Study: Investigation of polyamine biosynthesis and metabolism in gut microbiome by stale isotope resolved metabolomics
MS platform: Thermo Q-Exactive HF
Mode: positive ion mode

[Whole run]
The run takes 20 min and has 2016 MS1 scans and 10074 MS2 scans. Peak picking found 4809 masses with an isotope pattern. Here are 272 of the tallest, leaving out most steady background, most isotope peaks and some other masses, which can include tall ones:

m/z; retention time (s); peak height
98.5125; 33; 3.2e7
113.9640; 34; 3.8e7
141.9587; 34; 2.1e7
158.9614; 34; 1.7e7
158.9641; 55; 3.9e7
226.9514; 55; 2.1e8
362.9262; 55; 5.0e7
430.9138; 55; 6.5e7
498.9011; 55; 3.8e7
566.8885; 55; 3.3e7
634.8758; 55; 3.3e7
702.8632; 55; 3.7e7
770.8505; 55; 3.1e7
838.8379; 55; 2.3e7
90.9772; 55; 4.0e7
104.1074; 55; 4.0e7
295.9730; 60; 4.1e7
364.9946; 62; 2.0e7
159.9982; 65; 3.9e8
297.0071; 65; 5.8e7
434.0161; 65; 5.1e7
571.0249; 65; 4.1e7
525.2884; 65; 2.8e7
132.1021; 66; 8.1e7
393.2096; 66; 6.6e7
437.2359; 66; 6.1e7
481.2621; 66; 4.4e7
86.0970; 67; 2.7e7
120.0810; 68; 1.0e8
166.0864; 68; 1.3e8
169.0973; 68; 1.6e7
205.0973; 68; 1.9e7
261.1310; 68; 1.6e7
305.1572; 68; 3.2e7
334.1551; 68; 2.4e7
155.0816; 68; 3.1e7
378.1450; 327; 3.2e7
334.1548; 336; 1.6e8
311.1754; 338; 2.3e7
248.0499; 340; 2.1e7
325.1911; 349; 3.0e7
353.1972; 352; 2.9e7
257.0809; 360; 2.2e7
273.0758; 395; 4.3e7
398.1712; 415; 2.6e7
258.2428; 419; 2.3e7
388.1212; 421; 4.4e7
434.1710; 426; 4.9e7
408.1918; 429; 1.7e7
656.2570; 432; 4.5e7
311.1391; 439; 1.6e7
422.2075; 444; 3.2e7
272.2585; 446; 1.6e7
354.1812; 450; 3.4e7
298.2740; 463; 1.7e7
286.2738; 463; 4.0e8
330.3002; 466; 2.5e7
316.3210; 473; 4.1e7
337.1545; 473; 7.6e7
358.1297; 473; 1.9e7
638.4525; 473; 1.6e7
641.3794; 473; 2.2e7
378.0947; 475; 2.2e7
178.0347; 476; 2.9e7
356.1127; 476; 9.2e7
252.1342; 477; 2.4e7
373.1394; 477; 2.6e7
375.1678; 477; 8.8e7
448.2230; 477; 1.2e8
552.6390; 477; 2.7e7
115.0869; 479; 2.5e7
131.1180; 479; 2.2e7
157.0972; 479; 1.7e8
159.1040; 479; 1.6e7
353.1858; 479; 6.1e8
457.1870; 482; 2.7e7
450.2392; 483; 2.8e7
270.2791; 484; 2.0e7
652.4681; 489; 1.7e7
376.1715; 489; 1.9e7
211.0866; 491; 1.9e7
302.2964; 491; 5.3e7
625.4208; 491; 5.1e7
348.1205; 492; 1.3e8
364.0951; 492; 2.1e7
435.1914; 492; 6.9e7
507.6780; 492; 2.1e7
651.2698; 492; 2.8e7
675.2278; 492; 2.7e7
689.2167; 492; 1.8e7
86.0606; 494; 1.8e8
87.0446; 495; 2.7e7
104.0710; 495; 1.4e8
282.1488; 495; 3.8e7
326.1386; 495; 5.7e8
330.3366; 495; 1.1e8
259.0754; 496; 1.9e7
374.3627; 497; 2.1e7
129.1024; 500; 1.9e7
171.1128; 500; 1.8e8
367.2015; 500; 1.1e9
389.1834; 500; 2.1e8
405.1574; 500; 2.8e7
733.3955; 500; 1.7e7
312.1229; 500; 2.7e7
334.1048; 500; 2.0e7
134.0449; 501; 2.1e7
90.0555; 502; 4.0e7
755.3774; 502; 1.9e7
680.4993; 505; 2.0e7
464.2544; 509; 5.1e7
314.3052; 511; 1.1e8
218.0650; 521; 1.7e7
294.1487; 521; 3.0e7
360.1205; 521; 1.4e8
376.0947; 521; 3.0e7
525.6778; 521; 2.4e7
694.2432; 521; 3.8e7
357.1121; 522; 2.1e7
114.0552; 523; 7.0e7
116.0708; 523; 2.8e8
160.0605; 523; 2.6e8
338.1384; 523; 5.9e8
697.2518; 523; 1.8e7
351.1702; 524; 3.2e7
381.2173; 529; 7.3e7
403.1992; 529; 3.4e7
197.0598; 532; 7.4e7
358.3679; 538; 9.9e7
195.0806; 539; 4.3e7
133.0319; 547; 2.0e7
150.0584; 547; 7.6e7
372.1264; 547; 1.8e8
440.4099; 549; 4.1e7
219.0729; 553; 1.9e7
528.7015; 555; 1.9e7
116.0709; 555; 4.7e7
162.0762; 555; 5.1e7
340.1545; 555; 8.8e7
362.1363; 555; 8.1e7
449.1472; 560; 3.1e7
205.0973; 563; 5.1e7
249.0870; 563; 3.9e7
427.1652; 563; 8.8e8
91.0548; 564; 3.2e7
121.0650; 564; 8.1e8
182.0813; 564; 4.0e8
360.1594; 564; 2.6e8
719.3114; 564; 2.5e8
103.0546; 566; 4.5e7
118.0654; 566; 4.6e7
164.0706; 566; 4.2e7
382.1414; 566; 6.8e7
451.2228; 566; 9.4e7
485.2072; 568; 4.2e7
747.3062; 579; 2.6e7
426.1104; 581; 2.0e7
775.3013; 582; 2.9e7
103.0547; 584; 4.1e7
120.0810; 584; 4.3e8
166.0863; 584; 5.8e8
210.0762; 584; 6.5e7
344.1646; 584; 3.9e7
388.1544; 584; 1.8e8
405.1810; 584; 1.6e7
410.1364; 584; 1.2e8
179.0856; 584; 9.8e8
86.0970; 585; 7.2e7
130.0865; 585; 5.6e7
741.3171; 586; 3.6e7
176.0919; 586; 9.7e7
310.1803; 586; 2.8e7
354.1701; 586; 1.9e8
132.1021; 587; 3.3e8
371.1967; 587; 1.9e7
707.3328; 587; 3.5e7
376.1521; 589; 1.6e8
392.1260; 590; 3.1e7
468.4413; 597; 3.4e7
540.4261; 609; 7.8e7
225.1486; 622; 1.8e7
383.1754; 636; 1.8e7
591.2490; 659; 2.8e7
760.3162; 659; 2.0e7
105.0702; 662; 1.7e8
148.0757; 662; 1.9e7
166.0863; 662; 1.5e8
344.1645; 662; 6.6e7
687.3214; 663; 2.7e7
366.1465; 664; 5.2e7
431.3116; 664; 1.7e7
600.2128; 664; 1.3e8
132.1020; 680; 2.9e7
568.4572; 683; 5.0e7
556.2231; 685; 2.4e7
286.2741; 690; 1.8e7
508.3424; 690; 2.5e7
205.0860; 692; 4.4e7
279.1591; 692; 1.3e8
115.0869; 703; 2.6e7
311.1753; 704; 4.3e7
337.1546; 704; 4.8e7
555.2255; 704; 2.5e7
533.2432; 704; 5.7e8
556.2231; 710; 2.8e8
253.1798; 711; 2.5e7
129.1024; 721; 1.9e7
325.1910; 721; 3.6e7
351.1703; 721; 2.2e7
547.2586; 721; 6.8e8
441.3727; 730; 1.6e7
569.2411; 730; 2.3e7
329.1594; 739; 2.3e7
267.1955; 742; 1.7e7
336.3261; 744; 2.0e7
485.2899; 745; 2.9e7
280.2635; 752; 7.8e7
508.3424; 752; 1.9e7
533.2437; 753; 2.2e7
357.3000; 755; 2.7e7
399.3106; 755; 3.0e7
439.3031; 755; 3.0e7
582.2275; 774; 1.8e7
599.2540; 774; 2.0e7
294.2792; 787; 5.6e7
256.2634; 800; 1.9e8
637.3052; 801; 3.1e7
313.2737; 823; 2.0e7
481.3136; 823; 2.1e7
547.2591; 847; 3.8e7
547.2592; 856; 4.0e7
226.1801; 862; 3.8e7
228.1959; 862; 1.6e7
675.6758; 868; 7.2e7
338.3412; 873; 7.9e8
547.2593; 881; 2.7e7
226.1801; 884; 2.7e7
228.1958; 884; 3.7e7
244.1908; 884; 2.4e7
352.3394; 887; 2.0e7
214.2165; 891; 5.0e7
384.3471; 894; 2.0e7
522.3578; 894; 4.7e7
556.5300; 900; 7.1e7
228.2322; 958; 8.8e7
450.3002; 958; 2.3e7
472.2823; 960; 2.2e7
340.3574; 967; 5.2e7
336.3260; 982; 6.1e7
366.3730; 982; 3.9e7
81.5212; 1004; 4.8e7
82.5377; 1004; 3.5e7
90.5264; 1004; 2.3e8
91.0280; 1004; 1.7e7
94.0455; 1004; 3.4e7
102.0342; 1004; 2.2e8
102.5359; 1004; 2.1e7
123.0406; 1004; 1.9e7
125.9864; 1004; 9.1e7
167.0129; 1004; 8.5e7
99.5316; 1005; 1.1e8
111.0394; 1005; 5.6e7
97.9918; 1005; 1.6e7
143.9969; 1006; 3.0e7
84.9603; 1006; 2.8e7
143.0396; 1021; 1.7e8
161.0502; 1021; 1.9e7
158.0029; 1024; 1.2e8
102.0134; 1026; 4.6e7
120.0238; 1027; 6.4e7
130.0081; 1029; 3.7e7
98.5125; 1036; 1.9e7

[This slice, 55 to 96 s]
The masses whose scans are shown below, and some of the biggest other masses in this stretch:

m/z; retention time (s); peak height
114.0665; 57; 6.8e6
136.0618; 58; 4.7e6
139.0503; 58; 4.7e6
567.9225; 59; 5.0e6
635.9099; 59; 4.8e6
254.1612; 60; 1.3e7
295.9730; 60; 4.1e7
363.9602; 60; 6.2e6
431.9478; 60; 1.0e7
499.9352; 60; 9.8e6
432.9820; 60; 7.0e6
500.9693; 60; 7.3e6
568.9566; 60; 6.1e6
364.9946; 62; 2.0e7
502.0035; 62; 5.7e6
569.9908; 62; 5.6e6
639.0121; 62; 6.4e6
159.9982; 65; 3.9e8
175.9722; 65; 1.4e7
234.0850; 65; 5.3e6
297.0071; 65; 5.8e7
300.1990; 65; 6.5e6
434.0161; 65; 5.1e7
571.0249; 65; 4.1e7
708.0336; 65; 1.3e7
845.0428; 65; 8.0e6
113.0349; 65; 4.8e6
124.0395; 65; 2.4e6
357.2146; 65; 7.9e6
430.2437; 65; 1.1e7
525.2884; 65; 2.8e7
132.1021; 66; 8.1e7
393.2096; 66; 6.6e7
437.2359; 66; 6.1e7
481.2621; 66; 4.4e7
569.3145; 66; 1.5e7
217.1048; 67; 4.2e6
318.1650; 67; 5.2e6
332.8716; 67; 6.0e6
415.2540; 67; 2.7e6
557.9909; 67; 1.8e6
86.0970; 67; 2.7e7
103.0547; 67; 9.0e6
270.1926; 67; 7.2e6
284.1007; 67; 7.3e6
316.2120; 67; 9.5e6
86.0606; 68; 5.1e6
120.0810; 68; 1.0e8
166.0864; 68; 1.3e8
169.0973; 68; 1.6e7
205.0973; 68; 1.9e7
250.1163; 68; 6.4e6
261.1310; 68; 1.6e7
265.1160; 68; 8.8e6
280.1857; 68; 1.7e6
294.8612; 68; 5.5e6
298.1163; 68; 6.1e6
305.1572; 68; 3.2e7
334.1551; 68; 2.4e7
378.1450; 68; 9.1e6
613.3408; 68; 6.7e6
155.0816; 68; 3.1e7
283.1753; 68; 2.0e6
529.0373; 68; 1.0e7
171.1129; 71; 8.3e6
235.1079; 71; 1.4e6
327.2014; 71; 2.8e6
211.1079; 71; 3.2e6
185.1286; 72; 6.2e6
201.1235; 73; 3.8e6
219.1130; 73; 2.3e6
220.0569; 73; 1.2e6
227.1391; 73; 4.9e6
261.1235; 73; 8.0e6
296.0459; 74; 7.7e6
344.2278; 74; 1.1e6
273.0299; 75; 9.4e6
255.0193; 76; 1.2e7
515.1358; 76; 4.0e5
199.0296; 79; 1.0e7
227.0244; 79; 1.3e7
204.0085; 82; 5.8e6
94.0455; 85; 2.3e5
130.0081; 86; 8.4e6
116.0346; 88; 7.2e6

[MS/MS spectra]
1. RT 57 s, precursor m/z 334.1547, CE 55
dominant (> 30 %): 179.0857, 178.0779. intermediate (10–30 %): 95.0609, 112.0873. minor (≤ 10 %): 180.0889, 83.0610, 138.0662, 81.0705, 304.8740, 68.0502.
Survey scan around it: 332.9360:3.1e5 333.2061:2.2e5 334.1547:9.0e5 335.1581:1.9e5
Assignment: Ion C20H20N3O2+, likely [M+H]+ of C20H19N3O2; structure open. Likely class: Fluorenes.
Peaks: 95.0609 C5H7N2+; 112.0873 C5H10N3+; 178.0779 C14H10+•; 179.0857 C14H11+

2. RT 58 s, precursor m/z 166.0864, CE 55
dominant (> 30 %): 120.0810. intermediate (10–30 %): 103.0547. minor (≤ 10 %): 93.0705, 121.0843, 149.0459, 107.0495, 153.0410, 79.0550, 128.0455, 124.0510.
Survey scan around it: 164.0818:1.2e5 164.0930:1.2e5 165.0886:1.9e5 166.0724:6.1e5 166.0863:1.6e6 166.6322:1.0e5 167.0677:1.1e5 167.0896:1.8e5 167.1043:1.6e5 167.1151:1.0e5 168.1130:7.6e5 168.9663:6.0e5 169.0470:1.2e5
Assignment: Phenylalanine, C9H11NO2, [M+H]+, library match (level 2). SMILES NC(Cc1ccccc1)C(=O)O.
Peaks: 79.0550 C6H7+ (C3H5NO2 lost); 93.0705 C7H9+ (C2H3NO2 lost); 103.0547 C8H7+ (CH5NO2 lost); 107.0495 C7H7O+ (C2H5NO lost); 120.0810 C8H10N+ (CH2O2 lost)

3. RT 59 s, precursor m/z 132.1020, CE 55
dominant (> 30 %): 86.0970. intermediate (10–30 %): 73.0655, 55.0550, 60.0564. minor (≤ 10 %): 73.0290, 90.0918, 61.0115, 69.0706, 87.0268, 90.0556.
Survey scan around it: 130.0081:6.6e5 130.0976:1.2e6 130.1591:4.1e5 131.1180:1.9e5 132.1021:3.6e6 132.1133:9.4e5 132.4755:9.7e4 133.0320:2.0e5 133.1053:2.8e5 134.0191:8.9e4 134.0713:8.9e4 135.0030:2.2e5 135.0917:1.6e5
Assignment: Ion C6H14NO2+, likely [M+H]+ of C6H13NO2; structure open.
Peaks: 55.0550 C4H7+ (C2H7NO2 lost); 69.0706 C5H9+ (CH5NO2 lost); 73.0290 C3H5O2+ (C3H9N lost); 73.0655 C4H9O+ (C2H5NO lost); 86.0970 C5H12N+ (CH2O2 lost); 90.0556 C3H8NO2+ (C3H6 lost); 90.0918 C4H12NO+ (C2H2O lost)
Ranked candidates for C6H13NO2 [M+H]+: Leucine, CC(C)CC(N)C(=O)O (49%); Isoleucine, CCC(C)C(N)C(=O)O (8%); not listed (43%)

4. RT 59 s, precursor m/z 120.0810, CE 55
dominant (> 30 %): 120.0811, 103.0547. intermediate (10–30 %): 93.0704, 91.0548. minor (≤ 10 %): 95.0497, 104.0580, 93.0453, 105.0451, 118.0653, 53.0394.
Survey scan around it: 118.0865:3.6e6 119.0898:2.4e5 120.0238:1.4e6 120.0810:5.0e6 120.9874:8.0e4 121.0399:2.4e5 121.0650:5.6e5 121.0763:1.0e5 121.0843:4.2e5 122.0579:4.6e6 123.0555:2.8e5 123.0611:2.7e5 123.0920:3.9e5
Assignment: The ion is C8H10N+. May be an in-source fragment.
Peaks: 91.0548 C7H7+ (CH3N lost); 93.0704 C7H9+ (HCN lost); 103.0547 C8H7+ (NH3 lost); 120.0811 C8H10N+ precursor

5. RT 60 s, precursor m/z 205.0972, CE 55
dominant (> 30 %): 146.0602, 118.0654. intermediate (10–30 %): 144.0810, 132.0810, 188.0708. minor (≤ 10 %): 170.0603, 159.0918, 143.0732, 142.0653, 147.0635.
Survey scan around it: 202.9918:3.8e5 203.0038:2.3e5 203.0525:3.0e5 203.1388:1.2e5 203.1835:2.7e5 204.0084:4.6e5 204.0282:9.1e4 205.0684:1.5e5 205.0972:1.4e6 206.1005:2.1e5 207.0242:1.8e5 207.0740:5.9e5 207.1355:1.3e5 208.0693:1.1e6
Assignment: Level 2: Tryptophan | C11H12N2O2 | [M+H]+ | NC(Cc1c[nH]c2ccccc12)C(=O)O.
Peaks: 118.0654 C8H8N+ from *c1c[nH]c2ccccc12; 132.0810 C9H10N+ from *Cc1c[nH]c2ccccc12; 142.0653 C10H8N+ (CH5NO2 lost); 144.0810 C10H10N+ (CH3NO2 lost); 146.0602 C9H8NO+ (C2H5NO lost); 159.0918 C10H11N2+ tryptophan immonium; 170.0603 C11H8NO+ (H2O + NH3 lost); 188.0708 C11H10NO2+ (NH3 lost)

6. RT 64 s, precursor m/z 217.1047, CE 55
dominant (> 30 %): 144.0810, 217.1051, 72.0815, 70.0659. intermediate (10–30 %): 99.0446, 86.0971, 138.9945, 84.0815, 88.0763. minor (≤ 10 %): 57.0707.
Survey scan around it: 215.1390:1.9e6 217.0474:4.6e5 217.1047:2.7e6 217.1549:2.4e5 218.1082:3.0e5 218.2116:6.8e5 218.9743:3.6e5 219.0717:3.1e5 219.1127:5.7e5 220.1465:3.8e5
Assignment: Small ions: 88.0763 C4H10NO+, 86.0971 C5H12N+.

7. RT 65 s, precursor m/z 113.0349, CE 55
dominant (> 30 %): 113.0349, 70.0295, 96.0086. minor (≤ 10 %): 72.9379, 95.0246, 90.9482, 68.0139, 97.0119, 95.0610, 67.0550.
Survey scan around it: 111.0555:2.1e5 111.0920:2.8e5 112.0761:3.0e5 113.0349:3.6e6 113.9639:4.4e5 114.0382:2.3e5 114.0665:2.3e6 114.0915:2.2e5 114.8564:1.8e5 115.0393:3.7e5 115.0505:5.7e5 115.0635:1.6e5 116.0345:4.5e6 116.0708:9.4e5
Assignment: Uracil, C4H4N2O2, [M+H]+, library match (level 2). SMILES O=c1cc[nH]c(=O)[nH]1.
Peaks: 68.0139 C3H2NO+ (CH3NO lost); 70.0295 C3H4NO+ (HNCO lost); 95.0246 C4H3N2O+ (H2O lost); 96.0086 C4H2NO2+ (NH3 lost); 113.0349 C4H5N2O2+ precursor

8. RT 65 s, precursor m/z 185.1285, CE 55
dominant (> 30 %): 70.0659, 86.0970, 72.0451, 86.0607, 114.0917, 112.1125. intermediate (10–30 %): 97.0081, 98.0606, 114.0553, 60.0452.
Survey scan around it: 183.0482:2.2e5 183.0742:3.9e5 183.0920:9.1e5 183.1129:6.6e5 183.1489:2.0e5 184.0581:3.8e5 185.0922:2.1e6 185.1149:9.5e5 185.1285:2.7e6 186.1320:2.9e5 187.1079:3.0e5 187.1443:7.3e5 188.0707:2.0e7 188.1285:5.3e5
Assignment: The ion is C9H17N2O2+. Likely class: Carboxylic acids and derivatives.
Peaks: 60.0452 C2H6NO+; 70.0659 C4H8N+; 72.0451 C3H6NO+; 86.0607 C4H8NO+ (C5H9NO lost); 86.0970 C5H12N+ (C4H5NO2 lost); 98.0606 C5H8NO+ (C4H9NO lost); 112.1125 C7H14N+ (C2H3NO2 lost); 114.0553 C5H8NO2+ (C4H9N lost); 114.0917 C6H12NO+ (C3H5NO lost)
Ranked candidates for C9H16N2O2 [M+H]+: 3-methyl-6-(2-methylpropyl)piperazine-2,5-dione, CC(C)CC1NC(=O)C(C)NC1=O (16%); not listed (84%)

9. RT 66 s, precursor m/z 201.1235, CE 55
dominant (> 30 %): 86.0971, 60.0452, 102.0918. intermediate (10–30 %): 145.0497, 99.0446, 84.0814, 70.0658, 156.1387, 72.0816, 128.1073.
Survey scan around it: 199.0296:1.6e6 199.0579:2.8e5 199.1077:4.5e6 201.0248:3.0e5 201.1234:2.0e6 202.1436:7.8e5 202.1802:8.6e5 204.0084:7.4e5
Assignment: The ion is C9H17N2O3+.
Peaks: 60.0452 C2H6NO+; 70.0658 C4H8N+; 72.0816 C4H10N+; 84.0814 C5H10N+; 86.0971 C5H12N+; 99.0446 C5H7O2+; 102.0918 C5H12NO+ (C4H5NO2 lost); 128.1073 C7H14NO+ (C2H3NO2 lost)

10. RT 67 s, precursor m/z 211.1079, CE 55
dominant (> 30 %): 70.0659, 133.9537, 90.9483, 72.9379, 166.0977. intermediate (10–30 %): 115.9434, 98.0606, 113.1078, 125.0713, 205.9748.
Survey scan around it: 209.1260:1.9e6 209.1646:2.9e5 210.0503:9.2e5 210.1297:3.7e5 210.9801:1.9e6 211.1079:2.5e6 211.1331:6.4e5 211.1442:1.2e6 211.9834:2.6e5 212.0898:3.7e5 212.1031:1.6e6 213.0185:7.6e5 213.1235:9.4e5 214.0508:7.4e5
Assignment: Tentative composition C10H15N2O3+. The spectrum may be mixed.
Peaks: 70.0659 C4H8N+; 98.0606 C5H8NO+; 113.1078 C6H13N2+ (C4H2O3 lost); 125.0713 C6H9N2O+ (C4H6O2 lost)
Ranked candidates for C10H14N2O3 [M+H]+: Cyclic-Pro-hyp, O=C1C2CC(O)CN2C(=O)C2CCCN12 (21%); not listed (79%)

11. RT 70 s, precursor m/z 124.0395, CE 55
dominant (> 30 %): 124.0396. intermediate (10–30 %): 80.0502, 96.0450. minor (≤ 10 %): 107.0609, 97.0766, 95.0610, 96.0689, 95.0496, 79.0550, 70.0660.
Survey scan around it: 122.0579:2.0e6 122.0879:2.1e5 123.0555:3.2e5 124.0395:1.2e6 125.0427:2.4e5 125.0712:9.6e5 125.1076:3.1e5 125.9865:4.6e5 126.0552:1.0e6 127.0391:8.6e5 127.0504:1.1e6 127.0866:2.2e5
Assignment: Mass differences fit CO to 96.0450, CO2 to 80.0502. Small ions: 96.0450 C5H6NO+, 80.0502 C5H6N+. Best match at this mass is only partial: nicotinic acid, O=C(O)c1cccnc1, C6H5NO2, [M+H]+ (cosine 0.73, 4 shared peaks).

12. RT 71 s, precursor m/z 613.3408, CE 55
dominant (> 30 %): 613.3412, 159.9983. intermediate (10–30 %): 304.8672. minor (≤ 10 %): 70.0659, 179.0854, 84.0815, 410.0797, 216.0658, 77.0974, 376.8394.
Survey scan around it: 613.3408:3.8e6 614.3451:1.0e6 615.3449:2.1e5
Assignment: Small ions: 84.0815 C5H10N+, 70.0659 C4H8N+.

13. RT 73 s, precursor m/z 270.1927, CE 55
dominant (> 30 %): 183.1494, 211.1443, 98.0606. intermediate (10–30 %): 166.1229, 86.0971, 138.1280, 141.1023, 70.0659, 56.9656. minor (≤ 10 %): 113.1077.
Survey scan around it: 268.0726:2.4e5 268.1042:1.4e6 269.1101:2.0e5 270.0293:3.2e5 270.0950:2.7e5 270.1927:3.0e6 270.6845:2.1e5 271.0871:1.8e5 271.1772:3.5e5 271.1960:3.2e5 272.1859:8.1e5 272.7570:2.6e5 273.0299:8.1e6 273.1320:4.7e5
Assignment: Ion C12H24N5O2+, likely [M+H]+ of C12H23N5O2; structure open.
Peaks: 70.0659 C4H8N+; 86.0971 C5H12N+; 98.0606 C5H8NO+; 113.1077 C6H13N2+; 138.1280 C9H16N+; 141.1023 C7H13N2O+; 166.1229 C10H16NO+; 183.1494 C10H19N2O+ (C2H5N3O lost); 211.1443 C11H19N2O2+ (CH5N3 lost)
Ranked candidates for C12H23N5O2 [M+H]+: cyclo(L-Leu-Arg), CC(C)CC1NC(=O)C(CCCNC(=N)N)NC1=O (44%); CCC(C)C1NC(=O)C(CCCNC(=N)N)NC1=O (in silico) (7%); not listed (49%)

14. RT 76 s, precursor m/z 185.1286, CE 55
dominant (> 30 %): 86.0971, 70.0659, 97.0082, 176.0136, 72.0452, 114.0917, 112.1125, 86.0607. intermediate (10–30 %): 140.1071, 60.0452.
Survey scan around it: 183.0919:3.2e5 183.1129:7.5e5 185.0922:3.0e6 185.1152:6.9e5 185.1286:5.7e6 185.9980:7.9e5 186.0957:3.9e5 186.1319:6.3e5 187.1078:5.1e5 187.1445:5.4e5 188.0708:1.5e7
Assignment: Tentative composition C9H17N2O2+.
Peaks: 60.0452 C2H6NO+; 70.0659 C4H8N+; 72.0452 C3H6NO+; 86.0607 C4H8NO+ (C5H9NO lost); 86.0971 C5H12N+ (C4H5NO2 lost); 112.1125 C7H14N+ (C2H3NO2 lost); 114.0917 C6H12NO+ (C3H5NO lost); 140.1071 C8H14NO+ (CH3NO lost)

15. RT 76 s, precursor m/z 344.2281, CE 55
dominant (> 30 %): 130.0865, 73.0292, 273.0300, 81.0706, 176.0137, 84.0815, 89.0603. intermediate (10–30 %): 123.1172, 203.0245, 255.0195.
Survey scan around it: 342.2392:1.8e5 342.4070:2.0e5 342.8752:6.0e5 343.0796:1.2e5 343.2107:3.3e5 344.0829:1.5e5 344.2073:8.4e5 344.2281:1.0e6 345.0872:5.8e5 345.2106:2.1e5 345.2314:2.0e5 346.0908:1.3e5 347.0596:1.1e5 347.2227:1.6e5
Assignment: Tentative composition C14H34NO8+. The call may need more than this one scan.
Peaks: 73.0292 C3H5O2+; 81.0706 C6H9+; 89.0603 C4H9O2+; 123.1172 C9H15+

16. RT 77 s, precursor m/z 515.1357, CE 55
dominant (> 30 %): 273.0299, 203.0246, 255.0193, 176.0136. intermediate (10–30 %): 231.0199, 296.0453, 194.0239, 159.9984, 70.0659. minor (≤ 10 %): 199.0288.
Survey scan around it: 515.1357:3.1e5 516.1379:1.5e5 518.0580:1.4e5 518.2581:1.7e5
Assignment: Small ions: 70.0659 C4H8N+. Commonly read as 70.0659 (proline immonium), though other structures fit.

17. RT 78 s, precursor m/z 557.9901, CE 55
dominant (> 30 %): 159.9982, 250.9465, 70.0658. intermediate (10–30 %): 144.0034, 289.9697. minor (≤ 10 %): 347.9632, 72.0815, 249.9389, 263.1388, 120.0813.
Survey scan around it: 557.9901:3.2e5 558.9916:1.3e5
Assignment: Small ions: 72.0815 C4H10N+, 70.0658 C4H8N+. Commonly read as 70.0658 (proline immonium), though other structures fit.

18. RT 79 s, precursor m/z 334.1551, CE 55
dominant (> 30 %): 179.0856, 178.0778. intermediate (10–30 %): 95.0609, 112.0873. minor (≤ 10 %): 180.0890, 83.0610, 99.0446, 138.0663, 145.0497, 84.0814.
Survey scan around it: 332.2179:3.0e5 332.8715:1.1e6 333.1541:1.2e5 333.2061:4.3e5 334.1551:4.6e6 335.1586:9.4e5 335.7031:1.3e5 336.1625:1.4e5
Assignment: Ion C20H20N3O2+, likely [M+H]+ of C20H19N3O2; structure open. Likely class: Fluorenes.
Peaks: 95.0609 C5H7N2+; 112.0873 C5H10N3+; 178.0778 C14H10+•; 179.0856 C14H11+

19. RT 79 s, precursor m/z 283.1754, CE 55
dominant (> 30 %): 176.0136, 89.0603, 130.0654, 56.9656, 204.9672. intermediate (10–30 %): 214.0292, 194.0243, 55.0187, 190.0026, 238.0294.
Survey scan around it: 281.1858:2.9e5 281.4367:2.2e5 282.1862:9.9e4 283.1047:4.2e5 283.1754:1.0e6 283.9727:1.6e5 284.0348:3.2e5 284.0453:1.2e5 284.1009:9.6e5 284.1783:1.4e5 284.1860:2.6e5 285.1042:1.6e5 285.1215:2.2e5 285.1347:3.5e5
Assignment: Small ions: 89.0603 C4H9O2+. Commonly read as 89.0603 (polyethylene glycol unit), though other structures fit.

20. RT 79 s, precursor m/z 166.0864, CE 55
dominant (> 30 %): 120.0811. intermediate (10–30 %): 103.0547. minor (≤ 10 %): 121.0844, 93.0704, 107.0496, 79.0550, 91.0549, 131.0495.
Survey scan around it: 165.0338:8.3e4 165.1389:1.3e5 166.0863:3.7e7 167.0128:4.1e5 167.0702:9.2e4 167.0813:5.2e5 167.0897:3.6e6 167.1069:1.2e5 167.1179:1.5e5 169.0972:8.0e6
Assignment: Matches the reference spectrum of Phenylalanine. Formula C9H11NO2, ion [M+H]+, structure NC(Cc1ccccc1)C(=O)O.
Peaks: 79.0550 C6H7+ (C3H5NO2 lost); 91.0549 C7H7+ (C2H5NO2 lost); 93.0704 C7H9+ (C2H3NO2 lost); 103.0547 C8H7+ (CH5NO2 lost); 107.0496 C7H7O+ (C2H5NO lost); 120.0811 C8H10N+ (CH2O2 lost); 131.0495 C9H7O+ (H2O + NH3 lost)

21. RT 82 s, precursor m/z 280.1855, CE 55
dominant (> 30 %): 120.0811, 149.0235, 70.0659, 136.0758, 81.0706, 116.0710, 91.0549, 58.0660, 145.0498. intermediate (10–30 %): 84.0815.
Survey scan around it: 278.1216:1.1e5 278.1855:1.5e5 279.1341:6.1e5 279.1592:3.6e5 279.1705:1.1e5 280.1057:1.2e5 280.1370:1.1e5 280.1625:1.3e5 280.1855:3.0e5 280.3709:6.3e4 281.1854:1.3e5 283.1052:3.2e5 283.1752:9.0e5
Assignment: Small ions: 120.0811 C8H10N+, 116.0710 C5H10NO2+, 91.0549 C7H7+, 84.0815 C5H10N+, 81.0706 C6H9+, 70.0659 C4H8N+. Commonly read as 120.0811 (phenylalanine immonium), 91.0549 (benzyl or tropylium), 84.0815 (lysine or pipecolate immonium), though other structures fit. The spectrum may be mixed.

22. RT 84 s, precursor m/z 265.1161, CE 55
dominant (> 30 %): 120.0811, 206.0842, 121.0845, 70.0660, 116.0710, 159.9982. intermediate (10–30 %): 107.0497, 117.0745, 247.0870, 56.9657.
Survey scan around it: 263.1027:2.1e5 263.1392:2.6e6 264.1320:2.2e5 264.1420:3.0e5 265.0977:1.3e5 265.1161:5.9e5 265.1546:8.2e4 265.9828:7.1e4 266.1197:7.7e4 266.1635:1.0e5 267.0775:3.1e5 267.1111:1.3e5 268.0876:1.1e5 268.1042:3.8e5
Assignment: The ion is C11H18N2NaO4+. This ion alone may not settle the call.

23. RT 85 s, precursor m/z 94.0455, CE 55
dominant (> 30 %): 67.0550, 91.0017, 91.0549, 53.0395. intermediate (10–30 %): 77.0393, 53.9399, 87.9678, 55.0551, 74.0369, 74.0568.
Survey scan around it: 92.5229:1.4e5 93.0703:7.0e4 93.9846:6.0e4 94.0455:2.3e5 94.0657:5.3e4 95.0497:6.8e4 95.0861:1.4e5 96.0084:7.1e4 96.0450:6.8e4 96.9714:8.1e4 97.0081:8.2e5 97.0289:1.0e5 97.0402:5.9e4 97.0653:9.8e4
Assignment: No confident match or formula.

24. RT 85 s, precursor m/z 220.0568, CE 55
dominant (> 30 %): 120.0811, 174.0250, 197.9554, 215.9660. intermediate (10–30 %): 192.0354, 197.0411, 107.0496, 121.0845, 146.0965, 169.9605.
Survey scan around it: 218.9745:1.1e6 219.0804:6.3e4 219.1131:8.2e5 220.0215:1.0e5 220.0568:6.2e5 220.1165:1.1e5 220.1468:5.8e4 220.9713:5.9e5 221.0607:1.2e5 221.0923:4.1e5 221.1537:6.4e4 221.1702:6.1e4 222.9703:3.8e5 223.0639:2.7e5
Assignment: Small ions: 120.0811 C8H10N+, 107.0496 C7H7O+. Commonly read as 120.0811 (phenylalanine immonium), though other structures fit.

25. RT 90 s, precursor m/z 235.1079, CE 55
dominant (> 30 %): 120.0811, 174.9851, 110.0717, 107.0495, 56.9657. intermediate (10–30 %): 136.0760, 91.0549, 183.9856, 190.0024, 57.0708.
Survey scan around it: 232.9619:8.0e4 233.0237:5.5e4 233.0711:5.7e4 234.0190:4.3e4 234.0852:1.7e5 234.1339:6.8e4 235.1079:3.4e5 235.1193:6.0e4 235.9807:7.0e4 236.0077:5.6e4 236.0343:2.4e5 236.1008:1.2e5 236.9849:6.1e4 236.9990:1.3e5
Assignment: Tentative composition C12H15N2O3+.

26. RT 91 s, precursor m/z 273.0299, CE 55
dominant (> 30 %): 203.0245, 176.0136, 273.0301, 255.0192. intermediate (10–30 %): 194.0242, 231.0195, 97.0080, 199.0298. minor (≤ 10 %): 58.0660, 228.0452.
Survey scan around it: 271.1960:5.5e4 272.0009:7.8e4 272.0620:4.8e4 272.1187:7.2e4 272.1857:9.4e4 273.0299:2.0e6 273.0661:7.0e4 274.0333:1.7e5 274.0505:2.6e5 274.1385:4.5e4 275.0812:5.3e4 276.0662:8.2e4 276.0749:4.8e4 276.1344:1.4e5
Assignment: Mass differences fit C2H2O to 231.0195, C2H2O3 to 199.0298.

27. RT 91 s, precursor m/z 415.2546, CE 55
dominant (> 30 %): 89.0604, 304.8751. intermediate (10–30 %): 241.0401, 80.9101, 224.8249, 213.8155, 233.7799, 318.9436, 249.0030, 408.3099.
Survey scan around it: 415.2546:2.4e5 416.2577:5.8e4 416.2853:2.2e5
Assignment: Tentative composition C18H39O10+. This scan alone may not settle the call. Some main peaks are unassigned, so the spectrum may be mixed.

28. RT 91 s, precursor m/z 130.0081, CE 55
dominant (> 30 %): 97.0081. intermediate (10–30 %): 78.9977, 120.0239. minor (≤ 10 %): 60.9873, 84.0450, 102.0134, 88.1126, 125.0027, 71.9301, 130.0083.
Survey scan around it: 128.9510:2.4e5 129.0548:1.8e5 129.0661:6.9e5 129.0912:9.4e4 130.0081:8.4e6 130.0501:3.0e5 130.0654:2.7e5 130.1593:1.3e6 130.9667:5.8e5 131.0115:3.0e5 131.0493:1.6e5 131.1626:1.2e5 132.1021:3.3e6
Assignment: Reads as aluminium adduct ion (AlC3H5NO3+).

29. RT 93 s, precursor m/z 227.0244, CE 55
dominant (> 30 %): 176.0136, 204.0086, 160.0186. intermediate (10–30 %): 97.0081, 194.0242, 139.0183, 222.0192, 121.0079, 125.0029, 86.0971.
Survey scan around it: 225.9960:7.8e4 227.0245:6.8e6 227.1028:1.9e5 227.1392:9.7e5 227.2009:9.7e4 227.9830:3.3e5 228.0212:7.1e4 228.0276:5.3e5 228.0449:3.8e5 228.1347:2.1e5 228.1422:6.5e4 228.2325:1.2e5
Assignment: Unassigned.

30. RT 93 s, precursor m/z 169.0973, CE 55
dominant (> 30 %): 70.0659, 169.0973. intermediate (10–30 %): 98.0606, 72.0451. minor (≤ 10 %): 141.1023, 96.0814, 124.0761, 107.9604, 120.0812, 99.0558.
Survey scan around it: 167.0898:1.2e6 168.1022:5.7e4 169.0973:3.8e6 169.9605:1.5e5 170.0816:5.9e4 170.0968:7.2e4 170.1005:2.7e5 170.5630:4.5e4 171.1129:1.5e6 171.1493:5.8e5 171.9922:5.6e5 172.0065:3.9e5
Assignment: [M+H]+ of C8H12N2O2, probably Cyclo(-Ala-Pro), CC1N=C(O)C2CCCN2C1=O.
Peaks: 70.0659 C4H8N+ pyrrolinium (proline/pyrrolidine immonium); 72.0451 C3H6NO+ (C5H7NO lost); 96.0814 C6H10N+ (C2H3NO2 lost); 98.0606 C5H8NO+ (C3H5NO lost); 141.1023 C7H13N2O+ (CO lost); 169.0973 C8H13N2O2+ precursor
Ranked candidates for C8H12N2O2 [M+H]+: Cyclo(-Ala-Pro), CC1N=C(O)C2CCCN2C1=O (71%); not listed (29%)

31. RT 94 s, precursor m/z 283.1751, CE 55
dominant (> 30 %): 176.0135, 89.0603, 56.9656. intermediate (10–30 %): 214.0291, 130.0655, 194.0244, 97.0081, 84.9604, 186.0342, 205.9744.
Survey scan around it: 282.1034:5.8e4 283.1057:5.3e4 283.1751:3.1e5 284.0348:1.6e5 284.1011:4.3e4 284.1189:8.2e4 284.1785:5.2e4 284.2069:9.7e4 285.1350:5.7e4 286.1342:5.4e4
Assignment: Tentative composition C12H27O7+. This scan alone may not settle the call. Some main peaks are unassigned, so the spectrum may be mixed.

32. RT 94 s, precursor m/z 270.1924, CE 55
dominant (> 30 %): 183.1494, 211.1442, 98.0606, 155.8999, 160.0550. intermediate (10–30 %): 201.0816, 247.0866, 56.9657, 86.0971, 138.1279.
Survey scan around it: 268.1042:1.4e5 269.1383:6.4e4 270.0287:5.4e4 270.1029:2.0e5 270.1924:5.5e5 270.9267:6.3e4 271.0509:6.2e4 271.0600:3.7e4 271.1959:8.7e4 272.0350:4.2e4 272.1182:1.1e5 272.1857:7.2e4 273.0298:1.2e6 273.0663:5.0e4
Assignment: Tentative composition C12H24N5O2+. This scan alone may not settle the call.
Peaks: 86.0971 C5H12N+; 98.0606 C5H8NO+; 138.1279 C9H16N+; 183.1494 C10H19N2O+ (C2H5N3O lost)
Ranked candidates for C12H23N5O2 [M+H]+: cyclo(L-Leu-Arg), CC(C)CC1NC(=O)C(CCCNC(=N)N)NC1=O (24%); CCC(C)C1NC(=O)C(CCCNC(=N)N)NC1=O (in silico) (3%); not listed (73%)

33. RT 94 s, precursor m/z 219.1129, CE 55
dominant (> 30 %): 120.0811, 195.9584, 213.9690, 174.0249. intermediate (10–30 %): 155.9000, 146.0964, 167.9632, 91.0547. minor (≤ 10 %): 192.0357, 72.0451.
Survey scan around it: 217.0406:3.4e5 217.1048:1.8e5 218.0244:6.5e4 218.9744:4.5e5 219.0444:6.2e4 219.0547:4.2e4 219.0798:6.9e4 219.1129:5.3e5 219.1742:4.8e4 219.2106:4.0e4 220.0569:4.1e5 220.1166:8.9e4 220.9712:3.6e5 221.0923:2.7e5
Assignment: Ion C12H15N2O2+, likely [M+H]+ of C12H14N2O2; structure open. Some main peaks are unassigned, so the spectrum may be mixed. The spectrum may be mixed.

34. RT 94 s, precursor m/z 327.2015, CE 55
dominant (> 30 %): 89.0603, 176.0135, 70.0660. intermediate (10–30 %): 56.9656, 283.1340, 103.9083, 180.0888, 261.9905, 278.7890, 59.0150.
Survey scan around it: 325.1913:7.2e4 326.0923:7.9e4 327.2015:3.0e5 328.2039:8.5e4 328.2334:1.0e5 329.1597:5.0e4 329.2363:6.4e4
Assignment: Small ions: 89.0603 C4H9O2+, 70.0660 C4H8N+. Commonly read as 89.0603 (polyethylene glycol unit), 70.0660 (proline immonium), though other structures fit.

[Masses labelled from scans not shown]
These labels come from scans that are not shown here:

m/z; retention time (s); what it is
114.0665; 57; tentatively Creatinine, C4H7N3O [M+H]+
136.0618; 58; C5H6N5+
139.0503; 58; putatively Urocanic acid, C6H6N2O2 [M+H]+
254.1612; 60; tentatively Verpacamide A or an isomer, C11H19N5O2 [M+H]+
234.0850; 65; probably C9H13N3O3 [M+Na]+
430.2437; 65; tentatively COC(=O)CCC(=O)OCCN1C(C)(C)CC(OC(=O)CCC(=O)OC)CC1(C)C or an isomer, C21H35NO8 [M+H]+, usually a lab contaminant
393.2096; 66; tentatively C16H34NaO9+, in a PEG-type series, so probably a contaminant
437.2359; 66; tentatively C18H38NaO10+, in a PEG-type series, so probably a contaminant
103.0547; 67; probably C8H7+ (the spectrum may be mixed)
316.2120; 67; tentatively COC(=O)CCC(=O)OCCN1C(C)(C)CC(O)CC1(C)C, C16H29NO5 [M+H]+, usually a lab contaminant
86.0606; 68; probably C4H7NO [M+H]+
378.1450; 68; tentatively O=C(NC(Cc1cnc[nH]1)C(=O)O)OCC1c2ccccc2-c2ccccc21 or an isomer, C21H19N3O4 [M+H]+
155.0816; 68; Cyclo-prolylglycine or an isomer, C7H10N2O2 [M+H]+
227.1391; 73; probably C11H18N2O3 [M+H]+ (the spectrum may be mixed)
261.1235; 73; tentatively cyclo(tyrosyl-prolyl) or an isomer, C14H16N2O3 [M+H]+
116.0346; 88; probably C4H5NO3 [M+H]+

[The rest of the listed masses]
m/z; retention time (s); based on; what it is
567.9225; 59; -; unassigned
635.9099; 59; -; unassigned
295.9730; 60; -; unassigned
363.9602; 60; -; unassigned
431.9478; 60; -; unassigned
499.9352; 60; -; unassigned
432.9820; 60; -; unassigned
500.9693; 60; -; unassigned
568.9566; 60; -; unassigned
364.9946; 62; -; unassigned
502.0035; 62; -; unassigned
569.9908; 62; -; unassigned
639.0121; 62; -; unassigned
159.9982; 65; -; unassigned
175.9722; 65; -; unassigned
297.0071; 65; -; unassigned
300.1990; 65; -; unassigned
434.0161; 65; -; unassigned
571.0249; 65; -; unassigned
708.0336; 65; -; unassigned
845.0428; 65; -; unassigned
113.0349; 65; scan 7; putatively Uracil, C4H4N2O2 [M+H]+
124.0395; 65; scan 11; unassigned
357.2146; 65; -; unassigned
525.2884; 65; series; likely a PEG-type polymer or detergent, one of a series with steps of C2H4O
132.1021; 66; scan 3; probably C6H13NO2 [M+H]+
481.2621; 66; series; likely a PEG-type polymer or detergent, one of a series with steps of C2H4O
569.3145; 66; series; likely a PEG-type polymer or detergent, one of a series with steps of C2H4O
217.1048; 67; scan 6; unassigned
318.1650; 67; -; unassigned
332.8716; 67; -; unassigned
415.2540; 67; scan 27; tentatively C18H39O10+ (the spectrum may be mixed), in a PEG-type series, so probably a contaminant
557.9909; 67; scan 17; unassigned
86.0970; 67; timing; probably an in-source fragment of the molecule that gives 132.1021 (C6H13NO2)
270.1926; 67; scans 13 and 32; probably C12H23N5O2 [M+H]+
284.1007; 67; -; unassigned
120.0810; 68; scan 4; C8H10N+
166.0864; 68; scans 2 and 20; putatively Phenylalanine, C9H11NO2 [M+H]+
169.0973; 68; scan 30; likely Cyclo(-Ala-Pro), C8H12N2O2 [M+H]+
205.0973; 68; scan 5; putatively Tryptophan, C11H12N2O2 [M+H]+
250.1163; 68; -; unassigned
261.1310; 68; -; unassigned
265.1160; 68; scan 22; probably C11H18N2NaO4+
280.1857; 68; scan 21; unassigned
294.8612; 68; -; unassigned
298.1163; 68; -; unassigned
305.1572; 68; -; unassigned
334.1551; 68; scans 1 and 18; probably C20H19N3O2 [M+H]+
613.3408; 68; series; likely a PEG-type polymer or detergent, one of a series with steps of C2H4O
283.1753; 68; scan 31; tentatively C12H27O7+ (the spectrum may be mixed), in a PEG-type series, so probably a contaminant
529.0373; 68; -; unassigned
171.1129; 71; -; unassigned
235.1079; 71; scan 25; tentatively C12H15N2O3+
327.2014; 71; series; likely a PEG-type polymer or detergent, one of a series with steps of C2H4O
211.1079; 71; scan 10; tentatively C10H15N2O3+ (the spectrum may be mixed)
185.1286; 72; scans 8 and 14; C9H17N2O2+
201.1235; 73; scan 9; C9H17N2O3+
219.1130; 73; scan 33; probably C12H14N2O2 [M+H]+ (the spectrum may be mixed)
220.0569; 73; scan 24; unassigned
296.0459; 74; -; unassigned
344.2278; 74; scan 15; tentatively C14H34NO8+
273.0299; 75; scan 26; unassigned
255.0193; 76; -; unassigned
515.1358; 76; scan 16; unassigned
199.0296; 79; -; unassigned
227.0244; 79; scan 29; unassigned
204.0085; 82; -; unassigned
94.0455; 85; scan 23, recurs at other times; unassigned (perhaps background, or a peak's tail)
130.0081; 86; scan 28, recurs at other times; probably an aluminium adduct ion (perhaps background, or a peak's tail)

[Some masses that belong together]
- At 66 s, 2 masses probably come from one molecule, C6H13NO2: 132.1021 [M+H]+ and 86.0970 fragment.